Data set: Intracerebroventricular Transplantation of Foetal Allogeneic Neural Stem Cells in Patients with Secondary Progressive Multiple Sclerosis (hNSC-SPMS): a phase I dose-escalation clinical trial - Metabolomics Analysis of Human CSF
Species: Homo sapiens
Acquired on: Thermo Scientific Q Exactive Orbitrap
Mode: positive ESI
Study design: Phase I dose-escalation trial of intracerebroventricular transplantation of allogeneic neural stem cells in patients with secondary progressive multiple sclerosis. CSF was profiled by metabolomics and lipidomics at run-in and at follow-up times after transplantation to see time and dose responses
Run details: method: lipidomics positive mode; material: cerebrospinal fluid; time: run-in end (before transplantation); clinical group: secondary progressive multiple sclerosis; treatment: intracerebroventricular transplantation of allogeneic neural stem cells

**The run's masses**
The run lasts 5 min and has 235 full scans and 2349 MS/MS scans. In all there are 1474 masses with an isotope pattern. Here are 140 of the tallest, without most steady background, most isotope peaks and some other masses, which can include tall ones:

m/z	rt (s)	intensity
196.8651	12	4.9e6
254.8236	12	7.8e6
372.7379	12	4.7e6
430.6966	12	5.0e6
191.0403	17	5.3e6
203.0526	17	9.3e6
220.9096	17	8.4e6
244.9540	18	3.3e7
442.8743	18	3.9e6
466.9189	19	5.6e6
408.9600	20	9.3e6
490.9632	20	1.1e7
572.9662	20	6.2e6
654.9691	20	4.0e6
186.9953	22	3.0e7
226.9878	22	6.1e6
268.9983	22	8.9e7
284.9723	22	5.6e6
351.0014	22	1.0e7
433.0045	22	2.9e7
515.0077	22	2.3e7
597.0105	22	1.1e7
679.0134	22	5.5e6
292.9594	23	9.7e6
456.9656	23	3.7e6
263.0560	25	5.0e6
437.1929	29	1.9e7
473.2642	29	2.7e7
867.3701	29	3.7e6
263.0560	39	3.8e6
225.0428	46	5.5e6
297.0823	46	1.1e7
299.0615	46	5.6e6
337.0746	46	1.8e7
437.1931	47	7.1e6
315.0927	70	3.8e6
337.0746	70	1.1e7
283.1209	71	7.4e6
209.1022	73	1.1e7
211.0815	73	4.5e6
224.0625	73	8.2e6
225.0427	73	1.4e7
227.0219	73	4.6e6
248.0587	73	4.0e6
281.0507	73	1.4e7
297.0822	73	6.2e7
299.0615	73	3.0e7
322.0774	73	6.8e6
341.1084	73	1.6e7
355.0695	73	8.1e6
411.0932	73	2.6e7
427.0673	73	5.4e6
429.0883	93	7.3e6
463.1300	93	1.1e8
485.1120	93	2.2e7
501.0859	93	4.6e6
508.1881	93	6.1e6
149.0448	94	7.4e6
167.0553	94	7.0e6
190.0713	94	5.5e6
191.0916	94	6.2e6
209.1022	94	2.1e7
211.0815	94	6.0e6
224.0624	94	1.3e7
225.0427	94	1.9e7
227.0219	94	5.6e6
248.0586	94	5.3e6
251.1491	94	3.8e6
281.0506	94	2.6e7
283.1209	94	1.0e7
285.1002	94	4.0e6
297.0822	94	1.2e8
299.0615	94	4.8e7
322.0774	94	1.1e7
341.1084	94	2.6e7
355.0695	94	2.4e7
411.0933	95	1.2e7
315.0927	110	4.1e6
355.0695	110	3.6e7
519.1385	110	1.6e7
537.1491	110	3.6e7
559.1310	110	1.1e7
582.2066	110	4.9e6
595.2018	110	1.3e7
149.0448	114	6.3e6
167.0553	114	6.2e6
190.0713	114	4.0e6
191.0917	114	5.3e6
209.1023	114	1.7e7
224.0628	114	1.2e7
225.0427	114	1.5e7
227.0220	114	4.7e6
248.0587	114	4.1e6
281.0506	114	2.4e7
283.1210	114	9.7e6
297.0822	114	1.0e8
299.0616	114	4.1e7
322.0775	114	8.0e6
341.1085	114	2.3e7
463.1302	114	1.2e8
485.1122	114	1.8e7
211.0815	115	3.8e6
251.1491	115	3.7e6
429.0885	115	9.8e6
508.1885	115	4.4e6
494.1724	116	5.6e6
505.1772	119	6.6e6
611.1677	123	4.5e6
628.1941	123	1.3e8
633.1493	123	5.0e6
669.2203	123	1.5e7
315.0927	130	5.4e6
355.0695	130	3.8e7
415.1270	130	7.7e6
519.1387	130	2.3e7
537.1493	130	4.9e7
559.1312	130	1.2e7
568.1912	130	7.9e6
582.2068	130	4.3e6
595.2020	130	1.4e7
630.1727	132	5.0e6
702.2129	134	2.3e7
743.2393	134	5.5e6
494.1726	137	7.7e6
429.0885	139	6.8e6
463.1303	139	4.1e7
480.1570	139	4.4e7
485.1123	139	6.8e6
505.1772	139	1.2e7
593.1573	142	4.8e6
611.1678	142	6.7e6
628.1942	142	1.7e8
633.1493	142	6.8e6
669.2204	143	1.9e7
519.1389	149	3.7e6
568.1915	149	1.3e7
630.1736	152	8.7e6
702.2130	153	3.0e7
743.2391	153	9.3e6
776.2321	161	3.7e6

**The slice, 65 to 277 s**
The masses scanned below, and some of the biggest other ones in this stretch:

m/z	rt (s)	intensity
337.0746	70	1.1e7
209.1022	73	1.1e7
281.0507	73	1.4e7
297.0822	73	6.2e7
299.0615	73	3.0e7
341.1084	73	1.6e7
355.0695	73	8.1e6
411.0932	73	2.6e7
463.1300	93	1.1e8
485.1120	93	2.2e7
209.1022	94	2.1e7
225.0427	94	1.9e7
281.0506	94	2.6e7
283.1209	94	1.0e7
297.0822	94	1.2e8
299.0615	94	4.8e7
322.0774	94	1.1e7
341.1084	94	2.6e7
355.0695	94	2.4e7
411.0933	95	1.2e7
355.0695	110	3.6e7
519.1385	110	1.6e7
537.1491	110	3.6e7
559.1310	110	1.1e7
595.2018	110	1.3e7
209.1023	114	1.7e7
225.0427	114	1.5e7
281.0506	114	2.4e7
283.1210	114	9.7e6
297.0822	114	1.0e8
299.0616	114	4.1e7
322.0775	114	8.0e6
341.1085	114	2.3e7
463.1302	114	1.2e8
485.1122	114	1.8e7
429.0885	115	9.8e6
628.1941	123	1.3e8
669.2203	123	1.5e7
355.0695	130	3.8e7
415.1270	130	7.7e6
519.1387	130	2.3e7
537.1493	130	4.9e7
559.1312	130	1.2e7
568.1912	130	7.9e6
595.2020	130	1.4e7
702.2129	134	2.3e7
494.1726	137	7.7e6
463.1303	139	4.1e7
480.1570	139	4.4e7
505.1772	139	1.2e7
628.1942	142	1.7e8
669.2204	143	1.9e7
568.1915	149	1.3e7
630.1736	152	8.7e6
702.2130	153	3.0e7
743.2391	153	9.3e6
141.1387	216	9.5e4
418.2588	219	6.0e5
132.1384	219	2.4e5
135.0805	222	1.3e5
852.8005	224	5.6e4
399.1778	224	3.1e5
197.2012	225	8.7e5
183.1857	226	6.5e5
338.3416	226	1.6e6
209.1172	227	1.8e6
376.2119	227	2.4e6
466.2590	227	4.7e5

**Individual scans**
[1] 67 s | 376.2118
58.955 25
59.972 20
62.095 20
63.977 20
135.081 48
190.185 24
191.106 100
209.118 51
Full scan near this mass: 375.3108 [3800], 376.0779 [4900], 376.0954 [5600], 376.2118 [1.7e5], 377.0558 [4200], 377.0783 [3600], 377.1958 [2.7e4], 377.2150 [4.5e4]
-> Likely Bisphenol A (2,3-dihydroxypropyl) glycidyl ether, CC(C)(c1ccc(OCC(O)CO)cc1)c1ccc(OCC2CO2)cc1 (C21H26O5, [M+NH4]+). Confidence 0.84. Class: Benzene and substituted derivatives.
Structure candidates for C21H26O5 [M+NH4]+, most likely first:
  Bisphenol A (2,3-dihydroxypropyl) glycidyl ether, CC(C)(c1ccc(OCC(O)CO)cc1)c1ccc(OCC2CO2)cc1 0.84
  none of these 0.16
Peaks:
  m/z 135.081 C9H11O+
  m/z 191.106 C12H15O2+
  m/z 209.118 C12H17O3+

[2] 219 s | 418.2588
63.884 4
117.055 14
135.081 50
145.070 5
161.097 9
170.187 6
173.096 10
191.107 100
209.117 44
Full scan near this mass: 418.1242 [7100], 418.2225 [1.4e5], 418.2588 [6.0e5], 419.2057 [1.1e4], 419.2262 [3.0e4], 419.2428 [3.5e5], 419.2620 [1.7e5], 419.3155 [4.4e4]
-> Composition C24H36NO5+; not identified further. Confidence 1.00. Class: Benzene and substituted derivatives.
Peaks:
  m/z 117.055 C5H9O3+
  m/z 135.081 C9H11O+
  m/z 161.097 C11H13O+
  m/z 173.096 C12H13O+
  m/z 191.107 C12H15O2+
  m/z 209.117 C12H17O3+

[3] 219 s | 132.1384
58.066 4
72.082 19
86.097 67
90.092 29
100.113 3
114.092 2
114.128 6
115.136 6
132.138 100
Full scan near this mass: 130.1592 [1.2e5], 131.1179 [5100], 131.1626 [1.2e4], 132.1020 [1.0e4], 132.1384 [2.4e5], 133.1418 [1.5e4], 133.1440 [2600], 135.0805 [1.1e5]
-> Composition C7H18NO+; not identified further. Confidence 1.00. Class: Organonitrogen compounds.
Peaks:
  m/z 58.066 C3H8N+
  m/z 72.082 C4H10N+
  m/z 86.097 C5H12N+
  m/z 90.092 C4H12NO+
  m/z 100.113 C6H14N+
  m/z 114.128 C7H16N+
  m/z 132.138 precursor

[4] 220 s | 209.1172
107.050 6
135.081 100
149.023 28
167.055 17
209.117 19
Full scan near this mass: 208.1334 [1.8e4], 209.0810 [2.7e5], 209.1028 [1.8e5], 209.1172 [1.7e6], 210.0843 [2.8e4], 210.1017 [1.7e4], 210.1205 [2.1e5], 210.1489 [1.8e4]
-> This mass peaks at the same time as that of scan 1, whose fragments include this mass, so it may be a piece broken off in the ion source. Going by this scan only: Composition C12H17O3+; not identified further. May be an in-source fragment. Confidence 0.99.
Peaks:
  m/z 107.050 C7H7O+
  m/z 135.081 C9H11O+
  m/z 209.117 precursor

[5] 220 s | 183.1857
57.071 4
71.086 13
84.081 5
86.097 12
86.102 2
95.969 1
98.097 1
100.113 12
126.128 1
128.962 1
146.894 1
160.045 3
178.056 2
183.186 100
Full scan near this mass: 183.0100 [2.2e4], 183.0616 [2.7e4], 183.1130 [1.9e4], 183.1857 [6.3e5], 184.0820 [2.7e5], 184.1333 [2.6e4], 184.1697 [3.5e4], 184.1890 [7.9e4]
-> Composition C11H23N2+; not identified further. Confidence 0.99.
Peaks:
  m/z 57.071 C4H9+
  m/z 71.086 C5H11+
  m/z 84.081 C5H10N+
  m/z 86.097 C5H12N+
  m/z 98.097 C6H12N+
  m/z 100.113 C6H14N+
  m/z 126.128 C8H16N+
  m/z 183.186 precursor

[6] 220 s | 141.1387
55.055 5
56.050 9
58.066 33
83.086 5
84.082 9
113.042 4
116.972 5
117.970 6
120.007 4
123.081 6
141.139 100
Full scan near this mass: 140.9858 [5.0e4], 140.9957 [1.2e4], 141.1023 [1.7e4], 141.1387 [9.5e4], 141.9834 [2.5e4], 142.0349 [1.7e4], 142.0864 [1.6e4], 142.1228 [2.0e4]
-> Composition C8H17N2+; not identified further. Confidence 1.00.
Peaks:
  m/z 55.055 C4H7+
  m/z 56.050 C3H6N+
  m/z 58.066 C3H8N+
  m/z 83.086 C6H11+
  m/z 84.082 C5H10N+
  m/z 141.139 precursor

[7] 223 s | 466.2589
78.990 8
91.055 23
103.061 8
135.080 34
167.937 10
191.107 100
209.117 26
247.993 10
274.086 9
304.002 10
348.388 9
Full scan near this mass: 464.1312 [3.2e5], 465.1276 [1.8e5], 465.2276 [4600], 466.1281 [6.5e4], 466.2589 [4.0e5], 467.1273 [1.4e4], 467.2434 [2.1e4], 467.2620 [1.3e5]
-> Likely formula C28H32O5 ([M+NH4]+, ion C28H36NO5+). Confidence 0.90. Class: Benzene and substituted derivatives.
Structure candidates for C28H32O5 [M+NH4]+, most likely first:
  CC(C)(c1ccc(OCC(O)COCc2ccccc2)cc1)c1ccc(OCC2CO2)cc1 (in silico) 0.19
  none of these 0.81
Peaks:
  m/z 91.055 C7H7+
  m/z 135.080 C9H11O+
  m/z 191.107 C12H15O2+
  m/z 209.117 C12H17O3+

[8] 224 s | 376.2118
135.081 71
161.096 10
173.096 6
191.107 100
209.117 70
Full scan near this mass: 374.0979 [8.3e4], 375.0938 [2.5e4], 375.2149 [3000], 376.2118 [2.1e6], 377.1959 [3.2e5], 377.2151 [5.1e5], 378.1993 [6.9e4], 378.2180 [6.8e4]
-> Bisphenol A (2,3-dihydroxypropyl) glycidyl ether, C21H26O5, [M+NH4]+, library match (level 2). SMILES CC(C)(c1ccc(OCC(O)CO)cc1)c1ccc(OCC2CO2)cc1.
Peaks:
  m/z 135.081 C9H11O+
  m/z 161.096 C11H13O+
  m/z 173.096 C12H13O+
  m/z 191.107 C12H15O2+
  m/z 209.117 C12H17O3+

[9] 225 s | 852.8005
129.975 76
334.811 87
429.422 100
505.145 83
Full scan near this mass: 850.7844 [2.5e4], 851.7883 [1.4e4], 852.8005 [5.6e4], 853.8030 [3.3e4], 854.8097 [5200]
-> Ion formula probably C53H106NO6+. Some main peaks are unassigned, so the spectrum may be mixed.

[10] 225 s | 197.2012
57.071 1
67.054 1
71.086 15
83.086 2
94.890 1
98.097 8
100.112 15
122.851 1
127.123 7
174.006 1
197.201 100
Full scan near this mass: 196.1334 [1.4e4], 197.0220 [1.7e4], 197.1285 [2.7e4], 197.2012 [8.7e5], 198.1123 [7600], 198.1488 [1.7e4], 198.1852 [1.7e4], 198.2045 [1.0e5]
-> Composition C12H25N2+; not identified further. Confidence 0.99.
Peaks:
  m/z 57.071 C4H9+
  m/z 67.054 C5H7+
  m/z 71.086 C5H11+
  m/z 83.086 C6H11+
  m/z 98.097 C6H12N+
  m/z 100.112 C6H14N+
  m/z 127.123 C7H15N2+
  m/z 197.201 precursor

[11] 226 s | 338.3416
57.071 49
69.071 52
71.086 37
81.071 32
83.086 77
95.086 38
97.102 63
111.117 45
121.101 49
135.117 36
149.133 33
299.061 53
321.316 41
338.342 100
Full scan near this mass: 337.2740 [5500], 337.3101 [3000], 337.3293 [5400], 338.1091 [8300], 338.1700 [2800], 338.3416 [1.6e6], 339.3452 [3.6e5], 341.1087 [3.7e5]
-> [M+H]+ of FA 22:1 amide, C22H43NO. Confidence 0.92.
Peaks:
  m/z 57.071 C4H9+
  m/z 69.071 C5H9+
  m/z 71.086 C5H11+
  m/z 81.071 C6H9+
  m/z 83.086 C6H11+
  m/z 95.086 C7H11+
  m/z 97.102 C7H13+
  m/z 111.117 C8H15+
  m/z 121.101 C9H13+
  m/z 135.117 C10H15+
  m/z 149.133 C11H17+
  m/z 321.316 C22H41O+
  m/z 338.342 precursor

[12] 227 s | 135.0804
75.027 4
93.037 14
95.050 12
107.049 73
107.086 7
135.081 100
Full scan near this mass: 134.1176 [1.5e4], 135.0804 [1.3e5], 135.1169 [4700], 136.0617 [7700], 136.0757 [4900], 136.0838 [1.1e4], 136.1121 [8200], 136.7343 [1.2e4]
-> Composition C9H11O+; not identified further. Confidence 1.00.
Structure candidates, most likely first:
  1-phenoxypropan-2-ol, CC(O)COc1ccccc1 as [M+H-H2O]+ 0.15
  anol, CC=Cc1ccc(O)cc1 as [M+H]+ 0.05
  none of these 0.80
Peaks:
  m/z 95.050 C6H7O+
  m/z 107.049 C7H7O+
  m/z 107.086 C8H11+
  m/z 135.081 precursor

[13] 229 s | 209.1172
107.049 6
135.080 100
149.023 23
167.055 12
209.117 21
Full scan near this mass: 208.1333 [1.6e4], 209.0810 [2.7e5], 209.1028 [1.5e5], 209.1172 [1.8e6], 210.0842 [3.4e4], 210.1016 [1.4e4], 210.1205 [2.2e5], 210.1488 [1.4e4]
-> This mass peaks at the same time as that of scan 1, which has this ion among its fragments, so it may be a piece formed before the scan. Without that clue: Composition C12H17O3+; not identified further. May be an in-source fragment. Confidence 0.99.
Peaks:
  m/z 107.049 C7H7O+
  m/z 135.080 C9H11O+
  m/z 209.117 precursor

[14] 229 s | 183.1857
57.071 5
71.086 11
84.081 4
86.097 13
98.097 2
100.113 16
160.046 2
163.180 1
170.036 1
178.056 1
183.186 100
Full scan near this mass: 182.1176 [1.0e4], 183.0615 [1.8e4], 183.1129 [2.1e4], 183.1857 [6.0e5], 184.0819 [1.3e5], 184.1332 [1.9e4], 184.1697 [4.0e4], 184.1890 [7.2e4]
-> Composition C11H23N2+; not identified further. Confidence 0.99.
Peaks:
  m/z 57.071 C4H9+
  m/z 71.086 C5H11+
  m/z 84.081 C5H10N+
  m/z 86.097 C5H12N+
  m/z 98.097 C6H12N+
  m/z 100.113 C6H14N+
  m/z 183.186 precursor

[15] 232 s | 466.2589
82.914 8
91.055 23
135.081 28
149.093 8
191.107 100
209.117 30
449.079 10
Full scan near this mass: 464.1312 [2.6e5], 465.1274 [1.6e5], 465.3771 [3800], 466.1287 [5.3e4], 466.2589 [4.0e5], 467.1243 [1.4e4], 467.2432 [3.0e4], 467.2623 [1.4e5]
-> Likely formula C28H32O5 ([M+NH4]+, ion C28H36NO5+). Confidence 0.92. Class: Benzene and substituted derivatives.
Structure candidates for C28H32O5 [M+NH4]+, most likely first:
  CC(C)(c1ccc(OCC(O)COCc2ccccc2)cc1)c1ccc(OCC2CO2)cc1 (in silico) 0.19
  none of these 0.81
Peaks:
  m/z 91.055 C7H7+
  m/z 135.081 C9H11O+
  m/z 191.107 C12H15O2+
  m/z 209.117 C12H17O3+

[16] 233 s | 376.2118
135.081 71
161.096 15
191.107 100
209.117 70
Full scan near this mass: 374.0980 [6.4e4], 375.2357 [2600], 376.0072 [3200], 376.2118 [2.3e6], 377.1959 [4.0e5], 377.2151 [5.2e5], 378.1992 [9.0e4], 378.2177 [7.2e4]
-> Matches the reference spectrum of Bisphenol A (2,3-dihydroxypropyl) glycidyl ether. Formula C21H26O5, ion [M+NH4]+, structure c1(C(C)(C)c2ccc(OCC(O)CO)cc2)ccc(OCC2CO2)cc1.
Peaks:
  m/z 135.081 C9H11O+
  m/z 161.096 C11H13O+
  m/z 191.107 C12H15O2+
  m/z 209.117 C12H17O3+

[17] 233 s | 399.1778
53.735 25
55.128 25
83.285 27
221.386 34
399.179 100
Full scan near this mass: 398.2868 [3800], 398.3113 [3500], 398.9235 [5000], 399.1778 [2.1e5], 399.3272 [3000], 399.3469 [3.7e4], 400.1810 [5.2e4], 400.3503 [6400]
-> Ion formula probably C21H28NaO6+. This ion alone may not settle the call. Some main peaks are unassigned, so the spectrum may be mixed.

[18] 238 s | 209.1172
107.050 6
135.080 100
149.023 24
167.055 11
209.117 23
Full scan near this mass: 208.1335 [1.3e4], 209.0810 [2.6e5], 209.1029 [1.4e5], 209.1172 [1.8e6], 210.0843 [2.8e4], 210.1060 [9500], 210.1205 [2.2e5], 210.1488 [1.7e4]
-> This mass peaks at the same time as that of scan 1, whose fragments include this mass, so it may be a piece broken off in the ion source. Without that clue: Composition C12H17O3+; not identified further. May be an in-source fragment. Confidence 0.99.
Peaks:
  m/z 107.050 C7H7O+
  m/z 135.080 C9H11O+
  m/z 209.117 precursor

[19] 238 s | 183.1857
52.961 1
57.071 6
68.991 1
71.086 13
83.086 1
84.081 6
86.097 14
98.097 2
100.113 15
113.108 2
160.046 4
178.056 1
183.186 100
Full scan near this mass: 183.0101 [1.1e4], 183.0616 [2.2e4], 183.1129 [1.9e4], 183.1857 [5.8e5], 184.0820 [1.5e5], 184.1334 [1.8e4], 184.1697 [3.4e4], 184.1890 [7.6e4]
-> Composition C11H23N2+; not identified further. Confidence 0.99.
Peaks:
  m/z 57.071 C4H9+
  m/z 71.086 C5H11+
  m/z 83.086 C6H11+
  m/z 84.081 C5H10N+
  m/z 86.097 C5H12N+
  m/z 98.097 C6H12N+
  m/z 100.113 C6H14N+
  m/z 113.108 C6H13N2+
  m/z 183.186 precursor

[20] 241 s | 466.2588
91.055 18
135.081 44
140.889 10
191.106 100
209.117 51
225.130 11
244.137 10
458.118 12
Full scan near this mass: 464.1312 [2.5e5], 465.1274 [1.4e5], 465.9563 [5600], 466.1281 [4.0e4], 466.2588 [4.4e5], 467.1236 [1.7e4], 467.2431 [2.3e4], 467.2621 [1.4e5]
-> Likely formula C28H32O5 ([M+NH4]+, ion C28H36NO5+). Confidence 0.92. Class: Benzene and substituted derivatives.
Structure candidates for C28H32O5 [M+NH4]+, most likely first:
  CC(C)(c1ccc(OCC(O)COCc2ccccc2)cc1)c1ccc(OCC2CO2)cc1 (in silico) 0.19
  none of these 0.81
Peaks:
  m/z 91.055 C7H7+
  m/z 135.081 C9H11O+
  m/z 191.106 C12H15O2+
  m/z 209.117 C12H17O3+

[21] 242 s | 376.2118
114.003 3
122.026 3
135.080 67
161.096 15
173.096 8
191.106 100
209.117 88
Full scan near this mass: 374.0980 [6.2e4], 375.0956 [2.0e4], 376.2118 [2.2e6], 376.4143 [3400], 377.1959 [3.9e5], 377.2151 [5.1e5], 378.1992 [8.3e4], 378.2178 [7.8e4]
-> [M+NH4]+ of Bisphenol A (2,3-dihydroxypropyl) glycidyl ether (C21H26O5); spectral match. CC(C)(c1ccc(OCC(O)CO)cc1)c1ccc(OCC2CO2)cc1.
Peaks:
  m/z 135.080 C9H11O+
  m/z 161.096 C11H13O+
  m/z 173.096 C12H13O+
  m/z 191.106 C12H15O2+
  m/z 209.117 C12H17O3+

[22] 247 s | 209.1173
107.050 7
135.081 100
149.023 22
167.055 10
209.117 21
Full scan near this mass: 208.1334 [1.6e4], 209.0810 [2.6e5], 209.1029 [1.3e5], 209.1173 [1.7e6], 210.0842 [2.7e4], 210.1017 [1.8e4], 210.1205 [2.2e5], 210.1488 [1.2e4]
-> This mass peaks at the same time as that of scan 1, whose fragments include this mass, so it may be a piece formed before the scan. Going by this scan only: Composition C12H17O3+; not identified further. May be an in-source fragment. Confidence 0.99.
Peaks:
  m/z 107.050 C7H7O+
  m/z 135.081 C9H11O+
  m/z 209.117 precursor

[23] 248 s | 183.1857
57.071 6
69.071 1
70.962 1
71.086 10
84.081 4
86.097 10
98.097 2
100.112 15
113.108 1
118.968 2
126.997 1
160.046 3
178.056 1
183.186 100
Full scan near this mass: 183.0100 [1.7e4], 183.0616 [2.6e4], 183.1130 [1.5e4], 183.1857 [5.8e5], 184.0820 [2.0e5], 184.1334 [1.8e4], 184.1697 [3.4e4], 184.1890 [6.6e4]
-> Composition C11H23N2+; not identified further. Confidence 0.99.
Peaks:
  m/z 57.071 C4H9+
  m/z 69.071 C5H9+
  m/z 71.086 C5H11+
  m/z 84.081 C5H10N+
  m/z 86.097 C5H12N+
  m/z 98.097 C6H12N+
  m/z 100.112 C6H14N+
  m/z 113.108 C6H13N2+
  m/z 183.186 precursor

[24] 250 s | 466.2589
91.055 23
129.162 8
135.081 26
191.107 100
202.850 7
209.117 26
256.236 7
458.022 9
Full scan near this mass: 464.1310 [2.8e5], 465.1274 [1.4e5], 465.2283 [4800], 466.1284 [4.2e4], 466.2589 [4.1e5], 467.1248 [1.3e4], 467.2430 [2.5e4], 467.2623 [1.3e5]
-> Likely formula C28H32O5 ([M+NH4]+, ion C28H36NO5+). Confidence 0.92. Class: Benzene and substituted derivatives.
Structure candidates for C28H32O5 [M+NH4]+, most likely first:
  CC(C)(c1ccc(OCC(O)COCc2ccccc2)cc1)c1ccc(OCC2CO2)cc1 (in silico) 0.19
  none of these 0.81
Peaks:
  m/z 91.055 C7H7+
  m/z 135.081 C9H11O+
  m/z 191.107 C12H15O2+
  m/z 209.117 C12H17O3+

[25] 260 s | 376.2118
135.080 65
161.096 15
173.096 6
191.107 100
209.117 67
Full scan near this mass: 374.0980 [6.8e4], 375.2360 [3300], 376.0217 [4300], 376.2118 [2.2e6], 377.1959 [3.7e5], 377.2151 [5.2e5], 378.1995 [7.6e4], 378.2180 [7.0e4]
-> Neutral formula C21H26O5 ([M+NH4]+); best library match Bisphenol A (2,3-dihydroxypropyl) glycidyl ether, SMILES C1OC1COc1ccc(C(C)(C)c2ccc(OCC(O)CO)cc2)cc1.
Peaks:
  m/z 135.080 C9H11O+
  m/z 161.096 C11H13O+
  m/z 173.096 C12H13O+
  m/z 191.107 C12H15O2+
  m/z 209.117 C12H17O3+

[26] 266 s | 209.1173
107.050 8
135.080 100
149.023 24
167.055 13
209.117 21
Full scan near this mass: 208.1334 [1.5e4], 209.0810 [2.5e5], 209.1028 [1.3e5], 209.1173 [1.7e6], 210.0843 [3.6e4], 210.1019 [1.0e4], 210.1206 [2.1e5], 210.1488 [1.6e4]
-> This mass peaks at the same time as that of scan 1, which has this ion among its fragments, so it may be a piece broken off in the ion source. Without that clue: Composition C12H17O3+; not identified further. May be an in-source fragment. Confidence 0.99.
Peaks:
  m/z 107.050 C7H7O+
  m/z 135.080 C9H11O+
  m/z 209.117 precursor

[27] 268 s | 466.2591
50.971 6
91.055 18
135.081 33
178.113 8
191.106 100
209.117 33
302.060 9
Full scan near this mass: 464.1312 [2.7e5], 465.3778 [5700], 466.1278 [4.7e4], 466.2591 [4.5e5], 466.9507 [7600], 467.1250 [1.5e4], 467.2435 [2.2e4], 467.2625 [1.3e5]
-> Likely formula C28H32O5 ([M+NH4]+, ion C28H36NO5+). Confidence 0.93. Class: Benzene and substituted derivatives.
Structure candidates for C28H32O5 [M+NH4]+, most likely first:
  CC(C)(c1ccc(OCC(O)COCc2ccccc2)cc1)c1ccc(OCC2CO2)cc1 (in silico) 0.19
  none of these 0.81
Peaks:
  m/z 91.055 C7H7+
  m/z 135.081 C9H11O+
  m/z 191.106 C12H15O2+
  m/z 209.117 C12H17O3+

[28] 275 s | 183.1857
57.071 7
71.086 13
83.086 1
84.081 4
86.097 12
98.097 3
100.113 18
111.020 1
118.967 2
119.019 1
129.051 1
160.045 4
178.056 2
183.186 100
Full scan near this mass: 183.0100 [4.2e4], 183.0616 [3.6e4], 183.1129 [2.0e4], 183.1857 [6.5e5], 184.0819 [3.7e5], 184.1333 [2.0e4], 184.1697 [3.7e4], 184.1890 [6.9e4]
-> Composition C11H23N2+; not identified further. Confidence 0.99.
Peaks:
  m/z 57.071 C4H9+
  m/z 71.086 C5H11+
  m/z 83.086 C6H11+
  m/z 84.081 C5H10N+
  m/z 86.097 C5H12N+
  m/z 98.097 C6H12N+
  m/z 100.113 C6H14N+
  m/z 183.186 precursor

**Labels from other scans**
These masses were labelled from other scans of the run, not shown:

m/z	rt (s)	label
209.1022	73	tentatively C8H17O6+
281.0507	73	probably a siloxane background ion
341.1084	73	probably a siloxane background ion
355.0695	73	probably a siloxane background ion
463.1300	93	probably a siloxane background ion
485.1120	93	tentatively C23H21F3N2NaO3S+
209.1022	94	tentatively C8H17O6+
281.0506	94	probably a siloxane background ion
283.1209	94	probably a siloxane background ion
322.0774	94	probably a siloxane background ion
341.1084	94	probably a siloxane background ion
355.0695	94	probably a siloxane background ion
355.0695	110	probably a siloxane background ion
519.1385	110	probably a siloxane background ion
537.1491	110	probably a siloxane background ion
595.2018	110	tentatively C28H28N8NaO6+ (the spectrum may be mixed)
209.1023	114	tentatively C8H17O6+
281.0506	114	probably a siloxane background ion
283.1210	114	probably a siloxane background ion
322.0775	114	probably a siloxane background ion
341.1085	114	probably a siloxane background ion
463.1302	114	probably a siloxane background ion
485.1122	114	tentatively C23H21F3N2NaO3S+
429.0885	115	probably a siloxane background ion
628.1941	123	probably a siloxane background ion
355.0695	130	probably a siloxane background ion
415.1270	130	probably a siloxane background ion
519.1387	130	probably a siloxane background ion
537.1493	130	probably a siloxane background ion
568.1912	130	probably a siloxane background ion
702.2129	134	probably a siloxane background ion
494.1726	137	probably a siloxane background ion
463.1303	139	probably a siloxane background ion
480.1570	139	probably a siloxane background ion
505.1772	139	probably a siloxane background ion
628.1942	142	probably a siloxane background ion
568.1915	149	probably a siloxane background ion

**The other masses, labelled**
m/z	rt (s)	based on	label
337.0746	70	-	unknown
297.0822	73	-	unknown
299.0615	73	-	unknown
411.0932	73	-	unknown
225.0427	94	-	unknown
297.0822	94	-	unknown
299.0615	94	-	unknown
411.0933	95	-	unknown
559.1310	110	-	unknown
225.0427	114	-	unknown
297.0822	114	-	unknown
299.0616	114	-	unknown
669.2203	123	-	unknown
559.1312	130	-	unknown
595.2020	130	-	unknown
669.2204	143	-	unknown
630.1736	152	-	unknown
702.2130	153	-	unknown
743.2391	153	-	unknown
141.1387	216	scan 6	C8H17N2+
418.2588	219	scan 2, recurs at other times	C24H36NO5+ (perhaps background, or a peak's tail)
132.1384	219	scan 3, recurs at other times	C7H18NO+ (perhaps background, or a peak's tail)
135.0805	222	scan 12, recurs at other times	C9H11O+ (perhaps background, or a peak's tail)
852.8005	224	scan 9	tentatively C53H106NO6+ (the spectrum may be mixed)
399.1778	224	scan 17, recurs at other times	tentatively C21H28NaO6+ (the spectrum may be mixed) (perhaps background, or a peak's tail)
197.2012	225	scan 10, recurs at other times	C12H25N2+ (perhaps background, or a peak's tail)
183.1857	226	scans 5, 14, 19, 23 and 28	C11H23N2+
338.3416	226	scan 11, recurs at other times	FA 22:1 amide, C22H43NO [M+H]+, usually a lab contaminant (perhaps background, or a peak's tail)
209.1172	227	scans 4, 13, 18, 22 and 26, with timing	C12H17O3+, probably an in-source fragment of the molecule that gives 376.2119 (C21H26O5), usually a lab contaminant
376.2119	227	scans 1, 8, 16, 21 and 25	likely Bisphenol A (2,3-dihydroxypropyl) glycidyl ether, C21H26O5 [M+NH4]+, usually a lab contaminant
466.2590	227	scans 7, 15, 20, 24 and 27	probably C28H32O5 [M+NH4]+

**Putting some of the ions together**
- At 227 s, 2 masses probably come from one molecule, likely Bisphenol A (2,3-dihydroxypropyl) glycidyl ether (C21H26O5), usually a lab contaminant: 376.2119 [M+NH4]+ and 209.1172 fragment.